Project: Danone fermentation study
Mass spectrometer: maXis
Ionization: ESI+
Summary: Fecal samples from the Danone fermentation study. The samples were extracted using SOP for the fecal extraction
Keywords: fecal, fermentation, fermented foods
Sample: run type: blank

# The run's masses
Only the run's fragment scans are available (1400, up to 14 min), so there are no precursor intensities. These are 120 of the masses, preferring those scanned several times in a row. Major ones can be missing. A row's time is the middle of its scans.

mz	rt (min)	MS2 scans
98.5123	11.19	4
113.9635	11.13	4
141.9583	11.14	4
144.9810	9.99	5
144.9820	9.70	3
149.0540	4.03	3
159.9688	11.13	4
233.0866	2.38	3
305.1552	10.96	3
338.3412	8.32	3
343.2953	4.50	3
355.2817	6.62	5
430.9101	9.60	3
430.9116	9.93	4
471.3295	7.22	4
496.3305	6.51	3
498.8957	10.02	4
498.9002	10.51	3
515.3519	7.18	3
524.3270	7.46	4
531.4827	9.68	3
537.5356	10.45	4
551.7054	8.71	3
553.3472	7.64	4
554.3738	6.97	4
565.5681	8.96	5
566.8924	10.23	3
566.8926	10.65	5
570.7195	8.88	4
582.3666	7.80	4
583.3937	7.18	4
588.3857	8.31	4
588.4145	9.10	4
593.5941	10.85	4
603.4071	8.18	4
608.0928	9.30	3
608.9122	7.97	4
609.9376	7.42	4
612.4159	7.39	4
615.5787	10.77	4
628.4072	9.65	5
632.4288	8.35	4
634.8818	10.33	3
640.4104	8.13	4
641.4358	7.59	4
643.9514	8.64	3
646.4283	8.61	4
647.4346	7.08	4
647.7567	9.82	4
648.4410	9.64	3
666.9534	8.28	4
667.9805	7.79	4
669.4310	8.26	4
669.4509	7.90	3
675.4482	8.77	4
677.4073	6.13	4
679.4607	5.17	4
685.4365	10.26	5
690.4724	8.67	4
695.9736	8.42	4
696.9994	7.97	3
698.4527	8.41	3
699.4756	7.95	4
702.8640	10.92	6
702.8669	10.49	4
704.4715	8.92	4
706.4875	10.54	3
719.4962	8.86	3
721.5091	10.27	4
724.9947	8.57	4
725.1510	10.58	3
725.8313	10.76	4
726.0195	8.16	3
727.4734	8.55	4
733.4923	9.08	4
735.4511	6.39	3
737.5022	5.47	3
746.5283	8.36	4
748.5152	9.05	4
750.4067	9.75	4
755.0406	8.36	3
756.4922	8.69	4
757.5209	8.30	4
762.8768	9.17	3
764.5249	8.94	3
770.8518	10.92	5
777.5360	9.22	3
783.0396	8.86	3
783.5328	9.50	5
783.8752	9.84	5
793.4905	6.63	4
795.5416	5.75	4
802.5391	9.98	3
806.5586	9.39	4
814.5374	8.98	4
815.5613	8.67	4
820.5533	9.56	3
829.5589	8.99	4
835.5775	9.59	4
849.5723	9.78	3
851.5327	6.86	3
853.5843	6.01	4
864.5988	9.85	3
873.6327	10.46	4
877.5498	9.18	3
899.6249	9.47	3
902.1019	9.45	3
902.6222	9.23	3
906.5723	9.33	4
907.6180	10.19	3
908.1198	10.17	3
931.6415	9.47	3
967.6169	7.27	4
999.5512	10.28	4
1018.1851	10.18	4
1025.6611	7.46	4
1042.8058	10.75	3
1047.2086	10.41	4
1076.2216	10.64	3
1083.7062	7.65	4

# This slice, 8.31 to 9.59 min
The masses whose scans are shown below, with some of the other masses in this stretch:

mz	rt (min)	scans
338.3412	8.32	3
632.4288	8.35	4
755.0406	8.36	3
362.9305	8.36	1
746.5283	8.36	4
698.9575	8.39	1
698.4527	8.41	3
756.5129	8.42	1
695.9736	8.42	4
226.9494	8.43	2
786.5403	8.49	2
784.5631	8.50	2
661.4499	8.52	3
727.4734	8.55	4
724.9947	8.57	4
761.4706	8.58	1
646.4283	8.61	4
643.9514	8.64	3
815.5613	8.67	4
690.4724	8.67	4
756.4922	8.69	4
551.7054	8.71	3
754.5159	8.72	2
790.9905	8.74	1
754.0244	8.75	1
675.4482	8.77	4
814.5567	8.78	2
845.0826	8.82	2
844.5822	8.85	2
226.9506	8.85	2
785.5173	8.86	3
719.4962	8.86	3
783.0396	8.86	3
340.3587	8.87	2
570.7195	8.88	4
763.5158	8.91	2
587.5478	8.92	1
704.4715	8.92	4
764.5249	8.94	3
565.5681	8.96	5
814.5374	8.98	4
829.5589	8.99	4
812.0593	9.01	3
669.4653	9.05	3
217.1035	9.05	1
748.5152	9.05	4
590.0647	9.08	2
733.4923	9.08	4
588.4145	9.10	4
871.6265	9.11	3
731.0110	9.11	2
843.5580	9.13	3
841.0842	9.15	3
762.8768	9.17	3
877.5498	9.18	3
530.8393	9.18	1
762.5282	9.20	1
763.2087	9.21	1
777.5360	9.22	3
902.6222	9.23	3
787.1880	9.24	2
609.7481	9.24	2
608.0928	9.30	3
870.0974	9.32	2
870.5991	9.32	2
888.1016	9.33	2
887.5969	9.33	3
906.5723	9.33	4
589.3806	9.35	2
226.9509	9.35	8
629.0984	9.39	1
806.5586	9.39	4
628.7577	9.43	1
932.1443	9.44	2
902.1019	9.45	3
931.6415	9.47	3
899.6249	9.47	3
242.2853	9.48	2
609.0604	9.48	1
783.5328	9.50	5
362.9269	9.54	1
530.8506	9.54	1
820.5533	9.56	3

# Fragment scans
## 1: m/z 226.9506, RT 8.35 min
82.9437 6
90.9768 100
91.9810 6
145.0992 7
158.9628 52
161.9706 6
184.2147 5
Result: Reads as salt cluster ion. Confidence 0.80.

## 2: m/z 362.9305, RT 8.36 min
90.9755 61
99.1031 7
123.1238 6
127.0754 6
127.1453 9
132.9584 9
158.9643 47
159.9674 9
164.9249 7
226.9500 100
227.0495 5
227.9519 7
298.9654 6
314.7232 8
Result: Reads as inorganic or metal-containing ion. Confidence 0.80.

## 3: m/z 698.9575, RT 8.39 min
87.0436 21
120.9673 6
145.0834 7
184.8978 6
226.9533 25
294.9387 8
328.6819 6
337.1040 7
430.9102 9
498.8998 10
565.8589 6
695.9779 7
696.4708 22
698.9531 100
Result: Reads as inorganic or metal-containing ion. Confidence 0.65.

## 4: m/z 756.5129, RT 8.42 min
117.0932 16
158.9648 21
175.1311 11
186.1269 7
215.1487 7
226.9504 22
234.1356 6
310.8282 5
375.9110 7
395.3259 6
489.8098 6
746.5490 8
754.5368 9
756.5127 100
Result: Tentative composition C41H75NO9P+. This scan alone may not settle the call.

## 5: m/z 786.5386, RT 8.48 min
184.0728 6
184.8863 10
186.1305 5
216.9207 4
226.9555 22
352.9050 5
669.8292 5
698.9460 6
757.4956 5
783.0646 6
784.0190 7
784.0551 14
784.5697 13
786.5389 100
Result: Tentative composition C46H77NO7P+. This scan alone may not settle the call.

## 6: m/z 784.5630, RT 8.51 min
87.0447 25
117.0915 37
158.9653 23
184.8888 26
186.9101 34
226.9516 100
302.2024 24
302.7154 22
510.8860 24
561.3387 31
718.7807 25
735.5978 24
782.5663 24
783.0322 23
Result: By mass alone: 117.0915 C6H13O2+, 87.0447 C4H7O2+.

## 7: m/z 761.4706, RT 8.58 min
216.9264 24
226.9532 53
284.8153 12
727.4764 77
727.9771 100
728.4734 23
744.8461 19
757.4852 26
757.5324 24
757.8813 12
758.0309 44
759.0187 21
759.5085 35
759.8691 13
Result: Tentative composition C41H71NaO9P+. Another ion of the same compound would help confirm this. Some main peaks are unassigned, so the spectrum may be mixed.

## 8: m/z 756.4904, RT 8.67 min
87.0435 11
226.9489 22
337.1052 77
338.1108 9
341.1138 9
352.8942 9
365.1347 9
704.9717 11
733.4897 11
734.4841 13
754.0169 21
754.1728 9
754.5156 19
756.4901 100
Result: Tentative composition C40H70NO12+. This scan alone may not settle the call.

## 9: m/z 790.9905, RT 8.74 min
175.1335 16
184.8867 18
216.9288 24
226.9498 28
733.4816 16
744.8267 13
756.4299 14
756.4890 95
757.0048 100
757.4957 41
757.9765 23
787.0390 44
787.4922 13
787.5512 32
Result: Neutral losses: H2S to 757.0048.

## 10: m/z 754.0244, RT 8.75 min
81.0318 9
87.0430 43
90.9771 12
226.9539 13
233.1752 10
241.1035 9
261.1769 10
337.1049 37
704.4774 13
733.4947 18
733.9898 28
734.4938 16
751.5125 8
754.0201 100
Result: By mass alone: 87.0430 C4H7O2+.

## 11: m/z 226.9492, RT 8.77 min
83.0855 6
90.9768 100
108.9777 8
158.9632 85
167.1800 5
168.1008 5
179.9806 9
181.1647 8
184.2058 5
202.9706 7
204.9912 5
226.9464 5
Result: Reads as salt cluster ion. This scan alone may not settle the call. Confidence 0.78.

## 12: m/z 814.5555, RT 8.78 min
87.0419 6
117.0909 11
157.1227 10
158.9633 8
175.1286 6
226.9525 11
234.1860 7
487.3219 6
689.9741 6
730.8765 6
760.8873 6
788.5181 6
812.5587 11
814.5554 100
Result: Tentative composition C42H82NNaO10P+. This scan alone may not settle the call.

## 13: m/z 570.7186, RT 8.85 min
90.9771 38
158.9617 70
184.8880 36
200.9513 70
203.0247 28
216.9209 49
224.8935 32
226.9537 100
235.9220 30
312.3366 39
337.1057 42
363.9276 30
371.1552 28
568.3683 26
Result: Reads as inorganic or metal-containing ion. Confidence 0.65.

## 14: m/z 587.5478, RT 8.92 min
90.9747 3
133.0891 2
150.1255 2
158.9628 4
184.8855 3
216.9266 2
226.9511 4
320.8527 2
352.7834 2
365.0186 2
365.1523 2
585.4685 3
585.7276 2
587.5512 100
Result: Reads as inorganic or metal-containing ion. Confidence 0.65.

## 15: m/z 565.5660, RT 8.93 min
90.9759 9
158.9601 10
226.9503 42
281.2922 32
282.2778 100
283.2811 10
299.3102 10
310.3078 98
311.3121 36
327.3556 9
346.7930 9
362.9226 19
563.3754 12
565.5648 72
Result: Composition C36H73N2O2+; not identified further. This scan alone may not settle the call.

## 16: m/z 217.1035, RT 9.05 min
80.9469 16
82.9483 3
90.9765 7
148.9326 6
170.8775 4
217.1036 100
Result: Reads as inorganic or metal-containing ion. Confidence 0.80.

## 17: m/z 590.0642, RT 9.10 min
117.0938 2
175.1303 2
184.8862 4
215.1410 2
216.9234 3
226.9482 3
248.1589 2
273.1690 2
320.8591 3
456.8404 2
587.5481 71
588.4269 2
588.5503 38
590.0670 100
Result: Reads as inorganic or metal-containing ion. This scan alone may not settle the call. Confidence 0.78.

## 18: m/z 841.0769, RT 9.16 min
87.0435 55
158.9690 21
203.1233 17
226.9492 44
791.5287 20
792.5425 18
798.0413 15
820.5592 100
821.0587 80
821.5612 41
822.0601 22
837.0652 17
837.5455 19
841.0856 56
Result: By mass alone: 87.0435 C4H7O2+.

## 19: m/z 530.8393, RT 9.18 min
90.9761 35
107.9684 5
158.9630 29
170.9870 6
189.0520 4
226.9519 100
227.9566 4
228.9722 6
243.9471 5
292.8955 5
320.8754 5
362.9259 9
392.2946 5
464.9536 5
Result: Reads as inorganic or metal-containing ion. Confidence 0.80.

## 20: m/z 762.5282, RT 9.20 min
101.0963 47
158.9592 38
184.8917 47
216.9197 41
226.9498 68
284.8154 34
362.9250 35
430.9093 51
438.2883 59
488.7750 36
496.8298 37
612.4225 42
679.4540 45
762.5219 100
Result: Tentative composition C45H73NNaO7+. Another ion of the same compound would help confirm this. Some main peaks are unassigned, so the spectrum may be mixed.

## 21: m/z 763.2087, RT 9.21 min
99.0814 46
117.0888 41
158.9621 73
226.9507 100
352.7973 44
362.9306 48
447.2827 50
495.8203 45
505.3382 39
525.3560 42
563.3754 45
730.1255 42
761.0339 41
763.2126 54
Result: Tentative composition C33H40NaO19+. This scan alone may not settle the call.

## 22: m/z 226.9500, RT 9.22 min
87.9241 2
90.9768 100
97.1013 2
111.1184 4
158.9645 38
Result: Reads as salt cluster ion. This scan alone may not settle the call. Confidence 0.95.

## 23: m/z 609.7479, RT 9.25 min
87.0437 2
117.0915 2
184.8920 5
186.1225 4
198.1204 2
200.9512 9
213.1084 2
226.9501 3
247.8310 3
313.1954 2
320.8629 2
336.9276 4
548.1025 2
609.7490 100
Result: By mass alone: 117.0915 C6H13O2+, 87.0437 C4H7O2+.

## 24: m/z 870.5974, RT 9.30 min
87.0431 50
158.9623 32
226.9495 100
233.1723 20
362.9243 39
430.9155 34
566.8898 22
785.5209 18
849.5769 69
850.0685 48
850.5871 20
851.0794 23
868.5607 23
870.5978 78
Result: Neutral losses: HF to 850.5871. By mass alone: 87.0431 C4H7O2+.

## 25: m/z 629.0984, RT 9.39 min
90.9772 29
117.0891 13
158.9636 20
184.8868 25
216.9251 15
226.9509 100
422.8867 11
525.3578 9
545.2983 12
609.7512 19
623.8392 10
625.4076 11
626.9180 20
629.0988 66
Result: Reads as inorganic or metal-containing ion. Confidence 0.65.

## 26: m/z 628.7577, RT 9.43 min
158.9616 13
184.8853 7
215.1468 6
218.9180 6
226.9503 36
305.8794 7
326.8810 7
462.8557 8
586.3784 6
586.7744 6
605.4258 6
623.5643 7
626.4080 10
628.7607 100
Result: Reads as inorganic or metal-containing ion. Confidence 0.65.

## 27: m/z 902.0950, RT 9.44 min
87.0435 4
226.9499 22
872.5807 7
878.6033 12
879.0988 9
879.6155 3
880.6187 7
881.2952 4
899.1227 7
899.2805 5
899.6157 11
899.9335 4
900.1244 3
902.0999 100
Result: By mass alone: 87.0435 C4H7O2+.

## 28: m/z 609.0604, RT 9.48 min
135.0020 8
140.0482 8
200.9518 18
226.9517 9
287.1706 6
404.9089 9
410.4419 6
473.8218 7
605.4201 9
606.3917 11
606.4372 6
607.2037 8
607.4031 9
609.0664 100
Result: No confident match or formula.

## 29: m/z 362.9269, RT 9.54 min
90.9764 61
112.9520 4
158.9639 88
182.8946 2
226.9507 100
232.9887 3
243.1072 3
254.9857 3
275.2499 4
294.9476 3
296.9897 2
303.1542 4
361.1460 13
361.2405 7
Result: Reads as salt cluster ion. Confidence 0.80.

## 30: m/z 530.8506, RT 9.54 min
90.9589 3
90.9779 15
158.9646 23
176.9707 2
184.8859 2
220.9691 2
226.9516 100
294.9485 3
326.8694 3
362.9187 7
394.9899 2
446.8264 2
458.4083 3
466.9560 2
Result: Reads as inorganic or metal-containing ion. Confidence 0.80.

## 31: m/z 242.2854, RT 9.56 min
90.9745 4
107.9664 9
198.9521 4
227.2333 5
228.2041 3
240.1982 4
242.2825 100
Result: Tentative composition C16H36N+. This scan alone may not settle the call.

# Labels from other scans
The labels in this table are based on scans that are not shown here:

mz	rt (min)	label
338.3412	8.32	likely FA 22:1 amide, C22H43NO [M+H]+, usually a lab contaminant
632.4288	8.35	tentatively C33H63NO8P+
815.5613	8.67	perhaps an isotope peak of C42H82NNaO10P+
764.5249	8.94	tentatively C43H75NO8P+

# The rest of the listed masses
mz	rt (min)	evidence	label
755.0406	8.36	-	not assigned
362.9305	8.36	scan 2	probably an inorganic or metal-containing ion
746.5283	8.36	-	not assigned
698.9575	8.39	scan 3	probably an inorganic or metal-containing ion
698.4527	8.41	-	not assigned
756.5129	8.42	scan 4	tentatively C41H75NO9P+
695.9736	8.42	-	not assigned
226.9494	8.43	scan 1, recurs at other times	probably a salt cluster ion (perhaps background, or a peak's tail)
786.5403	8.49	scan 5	tentatively C46H77NO7P+
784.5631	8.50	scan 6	not assigned
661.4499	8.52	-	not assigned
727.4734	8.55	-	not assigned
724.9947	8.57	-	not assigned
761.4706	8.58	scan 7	tentatively C41H71NaO9P+ (the spectrum may be mixed)
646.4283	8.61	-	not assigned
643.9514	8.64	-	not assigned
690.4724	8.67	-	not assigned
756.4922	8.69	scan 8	tentatively C40H70NO12+
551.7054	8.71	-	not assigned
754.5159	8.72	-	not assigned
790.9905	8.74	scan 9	not assigned
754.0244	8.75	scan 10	not assigned
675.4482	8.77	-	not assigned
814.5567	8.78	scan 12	tentatively C42H82NNaO10P+
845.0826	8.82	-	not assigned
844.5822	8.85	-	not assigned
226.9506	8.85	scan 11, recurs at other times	probably a salt cluster ion (perhaps background, or a peak's tail)
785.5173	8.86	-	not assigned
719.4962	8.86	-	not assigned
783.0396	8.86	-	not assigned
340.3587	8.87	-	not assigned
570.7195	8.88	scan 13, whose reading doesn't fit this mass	not assigned
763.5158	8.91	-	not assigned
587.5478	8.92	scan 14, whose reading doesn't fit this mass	not assigned
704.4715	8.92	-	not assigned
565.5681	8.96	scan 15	probably C36H73N2O2+
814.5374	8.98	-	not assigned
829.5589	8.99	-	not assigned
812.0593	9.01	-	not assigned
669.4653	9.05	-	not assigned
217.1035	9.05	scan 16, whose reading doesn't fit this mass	not assigned
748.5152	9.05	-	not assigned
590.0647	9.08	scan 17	probably an inorganic or metal-containing ion
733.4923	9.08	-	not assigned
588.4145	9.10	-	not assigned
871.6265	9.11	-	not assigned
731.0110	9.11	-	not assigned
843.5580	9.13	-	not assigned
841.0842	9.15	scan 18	not assigned
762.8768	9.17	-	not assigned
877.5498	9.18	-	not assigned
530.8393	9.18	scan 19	probably an inorganic or metal-containing ion
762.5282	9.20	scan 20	tentatively C45H73NNaO7+ (the spectrum may be mixed)
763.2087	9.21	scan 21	tentatively C33H40NaO19+
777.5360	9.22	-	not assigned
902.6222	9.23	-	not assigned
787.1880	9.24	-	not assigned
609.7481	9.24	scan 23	not assigned
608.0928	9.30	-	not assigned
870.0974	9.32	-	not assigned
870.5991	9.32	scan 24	not assigned
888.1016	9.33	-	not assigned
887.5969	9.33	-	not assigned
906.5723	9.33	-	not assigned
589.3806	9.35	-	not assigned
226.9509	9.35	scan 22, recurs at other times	probably a salt cluster ion (perhaps background, or a peak's tail)
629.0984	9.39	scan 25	probably an inorganic or metal-containing ion
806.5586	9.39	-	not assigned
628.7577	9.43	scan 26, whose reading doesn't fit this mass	not assigned
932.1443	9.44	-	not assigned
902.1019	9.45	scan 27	not assigned
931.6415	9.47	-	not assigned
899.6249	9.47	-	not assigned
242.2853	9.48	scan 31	tentatively C16H36N+
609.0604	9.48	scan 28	not assigned
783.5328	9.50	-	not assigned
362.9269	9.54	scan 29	probably a salt cluster ion
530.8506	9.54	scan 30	probably an inorganic or metal-containing ion
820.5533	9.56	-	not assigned